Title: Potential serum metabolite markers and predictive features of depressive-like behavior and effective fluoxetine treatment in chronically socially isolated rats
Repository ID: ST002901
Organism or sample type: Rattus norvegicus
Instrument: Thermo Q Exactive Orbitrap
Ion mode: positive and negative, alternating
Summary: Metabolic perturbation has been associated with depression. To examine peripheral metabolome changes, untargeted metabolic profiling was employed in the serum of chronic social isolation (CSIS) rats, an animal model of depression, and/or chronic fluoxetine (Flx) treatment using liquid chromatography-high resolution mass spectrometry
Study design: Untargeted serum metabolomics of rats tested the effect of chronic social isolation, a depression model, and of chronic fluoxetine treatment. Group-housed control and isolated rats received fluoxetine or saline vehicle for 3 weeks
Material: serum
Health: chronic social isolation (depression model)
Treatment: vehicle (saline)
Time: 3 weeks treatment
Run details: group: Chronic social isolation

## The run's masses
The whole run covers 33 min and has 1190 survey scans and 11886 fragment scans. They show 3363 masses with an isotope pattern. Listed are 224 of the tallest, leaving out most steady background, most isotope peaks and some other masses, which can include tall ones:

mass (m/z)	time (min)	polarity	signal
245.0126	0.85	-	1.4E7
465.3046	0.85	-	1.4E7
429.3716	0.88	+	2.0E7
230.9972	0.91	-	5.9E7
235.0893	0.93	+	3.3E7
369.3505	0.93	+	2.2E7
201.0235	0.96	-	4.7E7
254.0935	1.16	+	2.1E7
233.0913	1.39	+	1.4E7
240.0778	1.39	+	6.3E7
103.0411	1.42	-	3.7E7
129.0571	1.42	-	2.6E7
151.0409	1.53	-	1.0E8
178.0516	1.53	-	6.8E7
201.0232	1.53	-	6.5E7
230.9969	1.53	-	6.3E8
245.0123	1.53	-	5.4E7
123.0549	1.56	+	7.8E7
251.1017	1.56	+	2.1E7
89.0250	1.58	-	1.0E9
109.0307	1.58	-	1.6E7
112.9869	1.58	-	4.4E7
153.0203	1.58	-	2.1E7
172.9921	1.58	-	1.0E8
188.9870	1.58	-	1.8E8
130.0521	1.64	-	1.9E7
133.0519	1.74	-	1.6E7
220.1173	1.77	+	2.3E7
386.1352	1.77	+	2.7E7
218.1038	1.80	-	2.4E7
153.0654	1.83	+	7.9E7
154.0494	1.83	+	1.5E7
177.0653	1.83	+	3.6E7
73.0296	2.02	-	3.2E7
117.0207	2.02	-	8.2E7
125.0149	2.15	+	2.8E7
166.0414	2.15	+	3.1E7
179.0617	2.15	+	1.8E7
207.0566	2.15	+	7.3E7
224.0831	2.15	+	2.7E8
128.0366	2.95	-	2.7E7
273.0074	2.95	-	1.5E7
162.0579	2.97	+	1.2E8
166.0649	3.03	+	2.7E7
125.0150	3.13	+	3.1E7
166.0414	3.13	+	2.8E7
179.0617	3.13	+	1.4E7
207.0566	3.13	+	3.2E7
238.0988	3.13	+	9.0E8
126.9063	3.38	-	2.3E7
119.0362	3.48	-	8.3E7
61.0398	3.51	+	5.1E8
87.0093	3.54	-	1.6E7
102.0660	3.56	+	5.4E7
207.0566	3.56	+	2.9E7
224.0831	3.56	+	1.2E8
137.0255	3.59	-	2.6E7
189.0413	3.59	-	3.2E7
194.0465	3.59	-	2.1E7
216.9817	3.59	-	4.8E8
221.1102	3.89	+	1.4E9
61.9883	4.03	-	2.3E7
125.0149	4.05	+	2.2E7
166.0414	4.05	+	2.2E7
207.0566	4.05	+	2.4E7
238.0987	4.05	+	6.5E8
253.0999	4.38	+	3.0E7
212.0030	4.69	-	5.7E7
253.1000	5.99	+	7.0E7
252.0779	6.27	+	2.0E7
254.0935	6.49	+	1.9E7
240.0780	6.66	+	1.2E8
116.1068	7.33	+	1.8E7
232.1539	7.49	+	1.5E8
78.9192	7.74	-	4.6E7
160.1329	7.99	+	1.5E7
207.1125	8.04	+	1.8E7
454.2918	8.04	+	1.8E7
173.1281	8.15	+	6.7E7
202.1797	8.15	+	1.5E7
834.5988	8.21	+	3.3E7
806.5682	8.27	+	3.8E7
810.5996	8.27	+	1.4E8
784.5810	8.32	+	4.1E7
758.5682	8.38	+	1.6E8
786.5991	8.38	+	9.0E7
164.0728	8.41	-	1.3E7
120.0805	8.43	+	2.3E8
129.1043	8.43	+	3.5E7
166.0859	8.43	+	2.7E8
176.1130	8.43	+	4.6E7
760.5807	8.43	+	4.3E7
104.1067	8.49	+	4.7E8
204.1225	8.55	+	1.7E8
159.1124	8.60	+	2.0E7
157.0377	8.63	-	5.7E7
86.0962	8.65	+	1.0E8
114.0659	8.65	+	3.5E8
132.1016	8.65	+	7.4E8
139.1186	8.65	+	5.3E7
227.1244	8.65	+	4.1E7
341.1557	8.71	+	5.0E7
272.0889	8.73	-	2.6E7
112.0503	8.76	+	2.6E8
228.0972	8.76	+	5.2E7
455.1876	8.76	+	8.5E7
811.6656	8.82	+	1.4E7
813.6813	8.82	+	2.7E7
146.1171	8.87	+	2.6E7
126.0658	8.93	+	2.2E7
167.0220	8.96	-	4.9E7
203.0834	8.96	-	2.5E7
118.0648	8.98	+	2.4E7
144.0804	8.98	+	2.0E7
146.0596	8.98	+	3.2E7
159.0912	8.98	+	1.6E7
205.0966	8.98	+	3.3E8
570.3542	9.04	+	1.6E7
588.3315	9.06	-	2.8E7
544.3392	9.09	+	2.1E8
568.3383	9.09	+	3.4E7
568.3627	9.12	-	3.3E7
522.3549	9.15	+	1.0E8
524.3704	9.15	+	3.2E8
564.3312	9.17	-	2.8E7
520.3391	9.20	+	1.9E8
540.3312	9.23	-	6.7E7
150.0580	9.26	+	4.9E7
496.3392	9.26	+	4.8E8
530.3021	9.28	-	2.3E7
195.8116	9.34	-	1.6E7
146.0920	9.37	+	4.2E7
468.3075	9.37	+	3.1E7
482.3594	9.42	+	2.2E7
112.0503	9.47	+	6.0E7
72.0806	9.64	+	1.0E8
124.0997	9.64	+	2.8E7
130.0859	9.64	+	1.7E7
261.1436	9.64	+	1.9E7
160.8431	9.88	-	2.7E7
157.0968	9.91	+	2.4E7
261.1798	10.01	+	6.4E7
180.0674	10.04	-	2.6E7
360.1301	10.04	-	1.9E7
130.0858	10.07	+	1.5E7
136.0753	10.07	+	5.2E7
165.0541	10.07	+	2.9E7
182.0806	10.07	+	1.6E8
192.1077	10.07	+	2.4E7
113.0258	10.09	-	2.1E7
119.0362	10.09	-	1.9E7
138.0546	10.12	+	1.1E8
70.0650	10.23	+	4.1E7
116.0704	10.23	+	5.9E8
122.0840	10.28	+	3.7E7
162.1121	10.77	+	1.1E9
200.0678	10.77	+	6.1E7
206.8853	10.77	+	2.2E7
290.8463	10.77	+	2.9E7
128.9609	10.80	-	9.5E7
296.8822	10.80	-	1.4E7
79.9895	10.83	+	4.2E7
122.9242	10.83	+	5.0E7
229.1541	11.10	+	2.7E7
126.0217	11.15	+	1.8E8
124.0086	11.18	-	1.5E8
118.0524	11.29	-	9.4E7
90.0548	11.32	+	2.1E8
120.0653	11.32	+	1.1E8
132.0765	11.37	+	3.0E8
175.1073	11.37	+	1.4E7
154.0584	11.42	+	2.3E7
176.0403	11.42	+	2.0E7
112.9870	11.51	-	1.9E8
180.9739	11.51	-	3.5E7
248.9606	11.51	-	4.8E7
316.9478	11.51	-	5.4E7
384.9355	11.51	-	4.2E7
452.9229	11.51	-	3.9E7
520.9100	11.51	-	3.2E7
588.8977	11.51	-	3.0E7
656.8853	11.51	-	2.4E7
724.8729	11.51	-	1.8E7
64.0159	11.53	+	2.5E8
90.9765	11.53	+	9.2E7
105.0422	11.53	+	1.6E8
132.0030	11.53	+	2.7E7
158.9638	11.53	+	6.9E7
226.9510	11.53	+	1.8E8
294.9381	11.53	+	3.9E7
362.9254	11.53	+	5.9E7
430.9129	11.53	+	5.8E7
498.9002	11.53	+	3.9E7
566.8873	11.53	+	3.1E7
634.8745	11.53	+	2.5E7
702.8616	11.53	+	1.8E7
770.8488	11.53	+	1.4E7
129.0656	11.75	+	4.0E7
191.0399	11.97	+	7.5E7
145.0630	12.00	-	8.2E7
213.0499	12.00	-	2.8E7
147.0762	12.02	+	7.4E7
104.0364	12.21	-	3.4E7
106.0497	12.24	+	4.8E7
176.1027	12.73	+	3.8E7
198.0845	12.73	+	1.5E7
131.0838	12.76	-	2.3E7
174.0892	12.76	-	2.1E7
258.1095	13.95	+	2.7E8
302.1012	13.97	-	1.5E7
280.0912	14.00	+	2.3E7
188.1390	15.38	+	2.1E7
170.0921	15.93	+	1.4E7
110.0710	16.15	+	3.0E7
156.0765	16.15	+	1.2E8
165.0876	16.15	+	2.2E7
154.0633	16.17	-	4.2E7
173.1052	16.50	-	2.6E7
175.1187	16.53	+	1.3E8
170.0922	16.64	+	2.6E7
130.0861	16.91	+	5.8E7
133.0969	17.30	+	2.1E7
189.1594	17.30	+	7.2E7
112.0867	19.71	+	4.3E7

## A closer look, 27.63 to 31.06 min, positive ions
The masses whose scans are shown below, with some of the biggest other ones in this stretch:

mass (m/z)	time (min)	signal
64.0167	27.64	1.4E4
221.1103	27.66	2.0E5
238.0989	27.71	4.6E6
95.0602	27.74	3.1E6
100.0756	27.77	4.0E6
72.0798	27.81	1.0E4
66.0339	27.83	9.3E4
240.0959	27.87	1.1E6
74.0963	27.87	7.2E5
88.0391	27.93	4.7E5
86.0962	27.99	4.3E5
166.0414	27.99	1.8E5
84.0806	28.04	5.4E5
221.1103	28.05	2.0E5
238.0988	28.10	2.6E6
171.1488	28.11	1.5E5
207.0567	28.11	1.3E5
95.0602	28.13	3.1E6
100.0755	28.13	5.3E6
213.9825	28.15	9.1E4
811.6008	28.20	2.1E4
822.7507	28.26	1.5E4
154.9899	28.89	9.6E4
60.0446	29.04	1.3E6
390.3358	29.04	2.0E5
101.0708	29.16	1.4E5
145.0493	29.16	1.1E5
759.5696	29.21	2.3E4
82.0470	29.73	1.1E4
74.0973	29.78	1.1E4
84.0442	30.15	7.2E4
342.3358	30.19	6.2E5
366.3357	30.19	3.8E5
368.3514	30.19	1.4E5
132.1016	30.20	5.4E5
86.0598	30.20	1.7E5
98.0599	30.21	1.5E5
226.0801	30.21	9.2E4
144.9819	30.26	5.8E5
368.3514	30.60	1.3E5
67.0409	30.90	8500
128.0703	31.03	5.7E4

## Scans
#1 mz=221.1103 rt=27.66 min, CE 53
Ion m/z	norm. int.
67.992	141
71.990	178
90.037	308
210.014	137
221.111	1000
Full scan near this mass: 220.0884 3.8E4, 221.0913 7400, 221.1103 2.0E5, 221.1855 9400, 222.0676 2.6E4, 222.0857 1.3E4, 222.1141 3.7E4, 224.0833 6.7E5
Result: [M+H]+ of C12H16N2S: Xylazine, Cc1cccc(C)c1NC1=NCCCS1. (p = 0.93).
Peaks: 71.990 C2H2NS+ (loss of C10H15N) | 90.037 C3H8NS+ (loss of C9H9N) | 221.111 precursor
Chance of each structure for C12H16N2S [M+H]+: Xylazine, Cc1cccc(C)c1NC1=NCCCS1 93% | not listed 7%

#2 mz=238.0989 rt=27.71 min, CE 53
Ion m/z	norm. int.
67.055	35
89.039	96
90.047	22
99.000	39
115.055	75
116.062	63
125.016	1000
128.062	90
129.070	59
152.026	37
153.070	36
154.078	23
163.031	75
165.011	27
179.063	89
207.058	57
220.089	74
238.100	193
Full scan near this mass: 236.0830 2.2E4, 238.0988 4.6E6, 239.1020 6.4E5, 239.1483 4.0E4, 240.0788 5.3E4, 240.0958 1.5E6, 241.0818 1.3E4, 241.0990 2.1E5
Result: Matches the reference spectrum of Ketamine. Formula C13H16ClNO, ion [M+H]+, structure CNC1(c2ccccc2Cl)CCCCC1=O. Isomers are not excluded.
Peaks: 67.055 C5H7+ (loss of C8H10ClNO) | 89.039 C7H5+ (loss of C6H12ClNO) | 99.000 C5H4Cl+ (loss of C8H13NO) | 115.055 C9H7+ (loss of C4H10ClNO) | 125.016 C7H6Cl+ chlorobenzyl | 129.070 C10H9+ (loss of C3H8ClNO) | 152.026 C8H7ClN+ (loss of C5H10O) | 163.031 C10H8Cl+ (loss of C3H9NO) | 165.011 C9H6ClO+ (loss of C4H11N) | 238.100 precursor

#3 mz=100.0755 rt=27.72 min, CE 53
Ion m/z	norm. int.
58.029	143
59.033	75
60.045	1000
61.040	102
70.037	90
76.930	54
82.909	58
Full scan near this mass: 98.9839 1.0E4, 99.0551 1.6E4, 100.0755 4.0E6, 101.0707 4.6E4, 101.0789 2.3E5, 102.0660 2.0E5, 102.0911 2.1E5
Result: Composition C5H10NO+; not identified further. (p = 1.00).
Peaks: 58.029 C2H4NO+ (loss of C3H6) | 60.045 C2H6NO+ (loss of C3H4)

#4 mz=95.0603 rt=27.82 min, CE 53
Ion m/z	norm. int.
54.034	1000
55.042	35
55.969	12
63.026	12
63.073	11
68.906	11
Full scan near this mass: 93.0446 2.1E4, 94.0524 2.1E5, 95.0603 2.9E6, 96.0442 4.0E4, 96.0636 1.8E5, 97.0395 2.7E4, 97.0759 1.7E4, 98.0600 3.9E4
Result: Composition C5H7N2+; not identified further. (p = 1.00).
Peaks: 54.034 C3H4N+ (loss of C2H3N)

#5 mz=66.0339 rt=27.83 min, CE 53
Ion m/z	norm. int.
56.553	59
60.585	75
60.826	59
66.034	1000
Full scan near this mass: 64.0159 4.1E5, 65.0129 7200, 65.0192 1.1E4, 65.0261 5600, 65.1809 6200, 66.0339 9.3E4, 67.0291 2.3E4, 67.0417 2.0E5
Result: Ion formula probably C4H4N+. This ion alone may not settle the call.

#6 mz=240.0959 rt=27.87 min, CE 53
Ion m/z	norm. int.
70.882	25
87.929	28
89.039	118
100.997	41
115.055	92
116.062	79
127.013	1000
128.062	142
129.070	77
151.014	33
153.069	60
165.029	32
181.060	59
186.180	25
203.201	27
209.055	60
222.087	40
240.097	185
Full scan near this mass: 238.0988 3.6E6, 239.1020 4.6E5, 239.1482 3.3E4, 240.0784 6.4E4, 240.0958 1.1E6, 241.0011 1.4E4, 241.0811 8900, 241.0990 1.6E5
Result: Composition C13H17ClNO+; not identified further. What was isolated is the M+2 isotope of that ion.

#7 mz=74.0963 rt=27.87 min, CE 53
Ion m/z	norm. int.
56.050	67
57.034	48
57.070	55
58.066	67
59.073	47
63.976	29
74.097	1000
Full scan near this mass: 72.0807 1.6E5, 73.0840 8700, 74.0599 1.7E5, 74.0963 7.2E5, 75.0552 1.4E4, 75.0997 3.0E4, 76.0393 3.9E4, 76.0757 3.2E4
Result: Composition C4H12N+; not identified further. (p = 1.00).
Peaks: 57.070 C4H9+ (loss of NH3) | 58.066 C3H8N+ (loss of CH4) | 74.097 precursor

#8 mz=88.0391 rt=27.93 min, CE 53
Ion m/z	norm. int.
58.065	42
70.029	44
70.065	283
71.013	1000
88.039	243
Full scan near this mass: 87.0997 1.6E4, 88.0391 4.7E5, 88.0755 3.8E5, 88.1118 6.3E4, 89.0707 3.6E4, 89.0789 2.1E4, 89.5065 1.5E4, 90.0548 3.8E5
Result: Composition C3H6NO2+; not identified further. (p = 1.00).
Peaks: 70.029 C3H4NO+ (loss of H2O) | 71.013 C3H3O2+ (loss of NH3) | 88.039 precursor

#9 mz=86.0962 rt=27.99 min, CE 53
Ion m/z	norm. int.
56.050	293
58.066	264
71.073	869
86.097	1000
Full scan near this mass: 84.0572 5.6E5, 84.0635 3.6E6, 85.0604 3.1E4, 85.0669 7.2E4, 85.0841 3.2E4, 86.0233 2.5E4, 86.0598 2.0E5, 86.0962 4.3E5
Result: Composition C5H12N+; not identified further. (p = 1.00). Class: Organonitrogen compounds.
Peaks: 56.050 C3H6N+ (loss of C2H6) | 58.066 C3H8N+ (loss of C2H4) | 86.097 precursor

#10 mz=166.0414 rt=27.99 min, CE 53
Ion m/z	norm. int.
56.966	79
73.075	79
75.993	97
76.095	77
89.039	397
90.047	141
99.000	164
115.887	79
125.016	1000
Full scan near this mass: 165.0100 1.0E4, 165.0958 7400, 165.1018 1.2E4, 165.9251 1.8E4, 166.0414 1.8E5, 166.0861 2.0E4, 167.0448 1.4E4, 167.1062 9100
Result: Composition C9H9ClN+; not identified further. (p = 0.99).
Peaks: 89.039 C7H5+ (loss of C2H4ClN) | 90.047 C7H6+• | 99.000 C5H4Cl+ (loss of C4H5N) | 125.016 C7H6Cl+ (loss of C2H3N)

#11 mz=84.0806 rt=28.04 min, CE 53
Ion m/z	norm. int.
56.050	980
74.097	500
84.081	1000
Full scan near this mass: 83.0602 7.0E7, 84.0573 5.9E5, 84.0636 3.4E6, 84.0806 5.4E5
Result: Composition C5H10N+; not identified further. (p = 1.00).
Peaks: 56.050 C3H6N+ (loss of C2H4) | 84.081 precursor
Chance of each structure for C5H11NO [M+H-H2O]+: N-Butylformamide, CCCCNC=O 17% | Diethylformamide, CCN(C=O)CC 3% | not listed 80%

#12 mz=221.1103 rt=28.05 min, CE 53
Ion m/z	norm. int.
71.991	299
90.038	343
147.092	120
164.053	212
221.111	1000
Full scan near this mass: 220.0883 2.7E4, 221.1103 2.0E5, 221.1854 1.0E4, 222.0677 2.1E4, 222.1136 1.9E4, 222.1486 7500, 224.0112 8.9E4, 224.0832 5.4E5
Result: Xylazine, Cc1cccc(C)c1NC1=NCCCS1 or a close isomer (C12H16N2S, [M+H]+). (p = 0.94).
Peaks: 71.991 C2H2NS+ (loss of C10H15N) | 90.038 C3H8NS+ (loss of C9H9N) | 147.092 C9H11N2+ (loss of C3H6S) | 164.053 C9H10NS+ (loss of C3H7N) | 221.111 precursor
Chance of each structure for C12H16N2S [M+H]+: Xylazine, Cc1cccc(C)c1NC1=NCCCS1 46% | not listed 54%

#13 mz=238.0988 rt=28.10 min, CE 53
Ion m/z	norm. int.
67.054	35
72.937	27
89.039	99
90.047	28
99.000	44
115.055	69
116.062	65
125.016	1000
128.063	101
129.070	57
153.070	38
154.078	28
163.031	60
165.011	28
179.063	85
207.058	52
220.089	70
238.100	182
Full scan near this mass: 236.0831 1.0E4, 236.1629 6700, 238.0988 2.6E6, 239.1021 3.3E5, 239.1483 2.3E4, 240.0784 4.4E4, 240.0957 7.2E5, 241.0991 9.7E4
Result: Neutral formula C13H16ClNO ([M+H]+); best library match Ketamine, SMILES CNC1(c2ccccc2Cl)CCCCC1=O. Isomers are not excluded.
Peaks: 67.054 C5H7+ (loss of C8H10ClNO) | 89.039 C7H5+ (loss of C6H12ClNO) | 99.000 C5H4Cl+ (loss of C8H13NO) | 115.055 C9H7+ (loss of C4H10ClNO) | 125.016 C7H6Cl+ chlorobenzyl | 128.063 C10H8+• | 129.070 C10H9+ (loss of C3H8ClNO) | 163.031 C10H8Cl+ (loss of C3H9NO) | 165.011 C9H6ClO+ (loss of C4H11N) | 238.100 precursor

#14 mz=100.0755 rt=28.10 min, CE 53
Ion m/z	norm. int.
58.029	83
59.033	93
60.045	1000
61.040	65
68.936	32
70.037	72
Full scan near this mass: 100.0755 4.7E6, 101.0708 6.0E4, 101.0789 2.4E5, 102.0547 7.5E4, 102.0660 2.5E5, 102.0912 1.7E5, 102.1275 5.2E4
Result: Composition C5H10NO+; not identified further. (p = 1.00).
Peaks: 58.029 C2H4NO+ (loss of C3H6) | 60.045 C2H6NO+ (loss of C3H4)

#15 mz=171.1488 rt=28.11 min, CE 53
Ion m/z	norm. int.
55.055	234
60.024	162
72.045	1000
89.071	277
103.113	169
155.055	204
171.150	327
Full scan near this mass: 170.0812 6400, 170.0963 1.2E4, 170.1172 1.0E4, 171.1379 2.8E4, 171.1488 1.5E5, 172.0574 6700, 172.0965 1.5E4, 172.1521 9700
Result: C9H19N2O+; most likely C9H18N2O as [M+H]+. No structure assigned. (p = 0.95).
Peaks: 55.055 C4H7+ (loss of C5H12N2O) | 72.045 C3H6NO+ (loss of C6H13N) | 89.071 C3H9N2O+ (loss of C6H10) | 171.150 precursor
Chance of each structure for C9H18N2O [M+H]+: 3-Cyclohexyl-1,1-dimethylurea, CN(C)C(=O)NC1CCCCC1 28% | N,N,4,4,6-pentamethyl-5,6-dihydro-1,3-oxazin-2-amine, CC1CC(C)(C)N=C(N(C)C)O1 4% | not listed 68%

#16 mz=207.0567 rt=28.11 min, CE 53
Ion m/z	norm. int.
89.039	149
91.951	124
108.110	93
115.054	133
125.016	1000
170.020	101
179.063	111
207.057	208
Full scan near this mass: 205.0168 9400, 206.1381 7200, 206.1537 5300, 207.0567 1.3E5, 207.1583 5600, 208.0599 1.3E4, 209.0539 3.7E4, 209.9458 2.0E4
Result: Composition C12H12ClO+; not identified further. (p = 0.96).
Peaks: 89.039 C7H5+ (loss of C5H7ClO) | 115.054 C9H7+ (loss of C3H5ClO) | 125.016 C7H6Cl+ (loss of C5H6O) | 179.063 C11H12Cl+ (loss of CO) | 207.057 precursor

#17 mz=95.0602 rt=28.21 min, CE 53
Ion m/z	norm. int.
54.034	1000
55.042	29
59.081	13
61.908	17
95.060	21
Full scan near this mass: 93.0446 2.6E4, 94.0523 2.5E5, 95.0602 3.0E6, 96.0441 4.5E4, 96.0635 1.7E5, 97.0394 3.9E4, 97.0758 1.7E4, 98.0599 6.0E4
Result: Composition C5H7N2+; not identified further. (p = 0.99).
Peaks: 54.034 C3H4N+ (loss of C2H3N) | 95.060 precursor

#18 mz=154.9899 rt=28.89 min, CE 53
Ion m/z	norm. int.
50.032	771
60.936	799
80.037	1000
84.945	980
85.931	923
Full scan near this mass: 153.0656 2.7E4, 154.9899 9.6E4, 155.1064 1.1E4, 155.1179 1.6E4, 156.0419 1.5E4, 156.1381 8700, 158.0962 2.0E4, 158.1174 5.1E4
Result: Reads as inorganic or metal-containing ion. (p = 0.65)

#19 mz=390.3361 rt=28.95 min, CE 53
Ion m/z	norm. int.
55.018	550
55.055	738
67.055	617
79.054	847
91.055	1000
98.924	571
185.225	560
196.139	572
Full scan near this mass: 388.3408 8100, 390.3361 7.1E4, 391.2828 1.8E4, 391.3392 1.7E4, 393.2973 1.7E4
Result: Ion formula probably C25H44NO2+. (p = 0.87).
Peaks: 55.018 C3H3O+ | 55.055 C4H7+ | 67.055 C5H7+ | 79.054 C6H7+ | 91.055 C7H7+

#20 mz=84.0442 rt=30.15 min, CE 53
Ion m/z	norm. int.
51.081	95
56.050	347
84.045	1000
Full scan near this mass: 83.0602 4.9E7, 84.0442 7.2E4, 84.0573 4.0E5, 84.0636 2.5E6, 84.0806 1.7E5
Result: C4H6NO+; most likely C4H5NO as [M+H]+. No structure assigned. (p = 0.86) The spectrum may be mixed.
Peaks: 56.050 C3H6N+ (loss of CO) | 84.045 precursor

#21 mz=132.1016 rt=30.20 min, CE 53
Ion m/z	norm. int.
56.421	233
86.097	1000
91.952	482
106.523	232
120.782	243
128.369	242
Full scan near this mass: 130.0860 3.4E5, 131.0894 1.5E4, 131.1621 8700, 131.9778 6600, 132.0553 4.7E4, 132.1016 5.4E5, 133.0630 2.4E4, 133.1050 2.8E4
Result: Composition C6H14NO2+; not identified further. This scan alone may not settle the call. Some main peaks are unassigned, so the spectrum may be mixed.

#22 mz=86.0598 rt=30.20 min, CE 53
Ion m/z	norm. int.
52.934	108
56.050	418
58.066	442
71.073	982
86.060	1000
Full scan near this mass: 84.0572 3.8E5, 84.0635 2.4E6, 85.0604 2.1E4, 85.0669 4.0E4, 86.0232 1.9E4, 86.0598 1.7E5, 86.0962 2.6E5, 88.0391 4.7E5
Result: C4H8NO+; most likely C4H7NO as [M+H]+. No structure assigned. The spectrum may be mixed.

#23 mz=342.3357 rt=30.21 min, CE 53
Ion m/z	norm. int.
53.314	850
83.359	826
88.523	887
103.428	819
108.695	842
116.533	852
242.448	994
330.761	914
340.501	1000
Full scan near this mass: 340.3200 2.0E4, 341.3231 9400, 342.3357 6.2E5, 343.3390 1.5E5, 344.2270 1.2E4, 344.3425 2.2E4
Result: Ion formula probably C21H44NO2+. This scan alone may not settle the call. Some main peaks are unassigned, so the spectrum may be mixed.

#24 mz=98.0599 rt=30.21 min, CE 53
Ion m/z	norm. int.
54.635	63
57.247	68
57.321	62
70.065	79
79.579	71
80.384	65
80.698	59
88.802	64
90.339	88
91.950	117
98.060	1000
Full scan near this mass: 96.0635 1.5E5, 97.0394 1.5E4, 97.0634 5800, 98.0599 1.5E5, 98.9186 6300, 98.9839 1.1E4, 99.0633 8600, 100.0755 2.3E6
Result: Composition C5H8NO+; not identified further.

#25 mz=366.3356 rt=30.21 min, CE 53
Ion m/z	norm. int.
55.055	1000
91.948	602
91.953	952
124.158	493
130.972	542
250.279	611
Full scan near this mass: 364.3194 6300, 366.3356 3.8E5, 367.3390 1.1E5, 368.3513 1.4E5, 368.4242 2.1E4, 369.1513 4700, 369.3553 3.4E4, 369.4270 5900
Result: Ion formula probably C23H44NO2+. Some main peaks are unassigned, so the spectrum may be mixed.

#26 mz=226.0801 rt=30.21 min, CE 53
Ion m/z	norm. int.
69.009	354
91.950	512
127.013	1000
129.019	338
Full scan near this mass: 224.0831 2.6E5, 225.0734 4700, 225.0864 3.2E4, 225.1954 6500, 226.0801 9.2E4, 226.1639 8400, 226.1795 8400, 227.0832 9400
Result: Ion formula probably C12H15ClNO+. What was isolated is the M+2 isotope of that ion.

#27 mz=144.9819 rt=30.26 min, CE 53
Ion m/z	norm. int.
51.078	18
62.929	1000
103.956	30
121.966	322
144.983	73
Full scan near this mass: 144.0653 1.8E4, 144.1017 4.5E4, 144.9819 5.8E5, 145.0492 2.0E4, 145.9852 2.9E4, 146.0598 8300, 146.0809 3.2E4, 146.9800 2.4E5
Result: Reads as inorganic or metal-containing ion. (p = 0.80)

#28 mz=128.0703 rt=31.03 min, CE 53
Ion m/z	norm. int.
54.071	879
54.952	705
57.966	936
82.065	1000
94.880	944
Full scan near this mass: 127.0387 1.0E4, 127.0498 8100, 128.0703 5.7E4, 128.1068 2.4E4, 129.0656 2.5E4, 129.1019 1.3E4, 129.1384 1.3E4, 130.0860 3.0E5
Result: Composition C6H10NO2+; not identified further. Some main peaks are unassigned, so the spectrum may be mixed.

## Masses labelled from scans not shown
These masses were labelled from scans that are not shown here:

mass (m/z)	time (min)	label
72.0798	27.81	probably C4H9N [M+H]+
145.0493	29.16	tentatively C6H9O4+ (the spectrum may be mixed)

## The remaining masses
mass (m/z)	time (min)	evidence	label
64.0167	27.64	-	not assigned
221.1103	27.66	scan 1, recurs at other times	Xylazine, C12H16N2S [M+H]+ (perhaps background, or a peak's tail)
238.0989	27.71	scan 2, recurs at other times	putatively Ketamine, C13H16ClNO [M+H]+ (perhaps background, or a peak's tail)
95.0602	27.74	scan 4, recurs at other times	C5H7N2+ (perhaps background, or a peak's tail)
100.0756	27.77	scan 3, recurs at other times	C5H10NO+ (perhaps background, or a peak's tail)
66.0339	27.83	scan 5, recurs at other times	tentatively C4H4N+ (perhaps background, or a peak's tail)
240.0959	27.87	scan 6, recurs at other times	perhaps an isotope peak of C13H17ClNO+ (perhaps background, or a peak's tail)
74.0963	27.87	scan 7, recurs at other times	C4H12N+ (perhaps background, or a peak's tail)
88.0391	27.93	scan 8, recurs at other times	C3H6NO2+ (perhaps background, or a peak's tail)
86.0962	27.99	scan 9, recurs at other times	C5H12N+ (perhaps background, or a peak's tail)
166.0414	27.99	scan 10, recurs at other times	C9H9ClN+ (perhaps background, or a peak's tail)
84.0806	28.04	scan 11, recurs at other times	C5H10N+ (perhaps background, or a peak's tail)
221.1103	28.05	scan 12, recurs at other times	Xylazine or an isomer, C12H16N2S [M+H]+ (perhaps background, or a peak's tail)
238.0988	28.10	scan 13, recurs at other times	putatively Ketamine, C13H16ClNO [M+H]+ (perhaps background, or a peak's tail)
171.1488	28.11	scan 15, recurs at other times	probably C9H18N2O [M+H]+ (perhaps background, or a peak's tail)
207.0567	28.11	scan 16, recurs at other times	C12H12ClO+ (perhaps background, or a peak's tail)
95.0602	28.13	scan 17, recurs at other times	C5H7N2+ (perhaps background, or a peak's tail)
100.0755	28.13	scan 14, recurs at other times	C5H10NO+ (perhaps background, or a peak's tail)
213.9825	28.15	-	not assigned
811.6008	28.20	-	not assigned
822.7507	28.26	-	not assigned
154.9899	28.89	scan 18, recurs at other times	probably an inorganic or metal-containing ion (perhaps background, or a peak's tail)
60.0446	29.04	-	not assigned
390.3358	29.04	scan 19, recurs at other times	tentatively C25H44NO2+ (perhaps background, or a peak's tail)
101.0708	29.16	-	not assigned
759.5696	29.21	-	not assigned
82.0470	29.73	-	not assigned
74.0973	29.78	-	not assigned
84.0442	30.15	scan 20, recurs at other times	probably C4H5NO [M+H]+ (the spectrum may be mixed) (perhaps background, or a peak's tail)
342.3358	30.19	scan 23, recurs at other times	tentatively C21H44NO2+ (the spectrum may be mixed) (perhaps background, or a peak's tail)
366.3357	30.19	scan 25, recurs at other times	tentatively C23H44NO2+ (the spectrum may be mixed) (perhaps background, or a peak's tail)
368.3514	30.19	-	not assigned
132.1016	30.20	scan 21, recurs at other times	probably C6H14NO2+ (the spectrum may be mixed) (perhaps background, or a peak's tail)
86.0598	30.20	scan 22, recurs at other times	probably C4H7NO [M+H]+ (the spectrum may be mixed) (perhaps background, or a peak's tail)
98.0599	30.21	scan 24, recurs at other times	probably C5H8NO+ (perhaps background, or a peak's tail)
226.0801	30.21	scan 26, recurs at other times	perhaps an isotope peak of C12H15ClNO+ (perhaps background, or a peak's tail)
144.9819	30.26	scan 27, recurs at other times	probably an inorganic or metal-containing ion (perhaps background, or a peak's tail)
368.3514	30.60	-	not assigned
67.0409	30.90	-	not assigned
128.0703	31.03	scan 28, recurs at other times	probably C6H10NO2+ (the spectrum may be mixed) (perhaps background, or a peak's tail)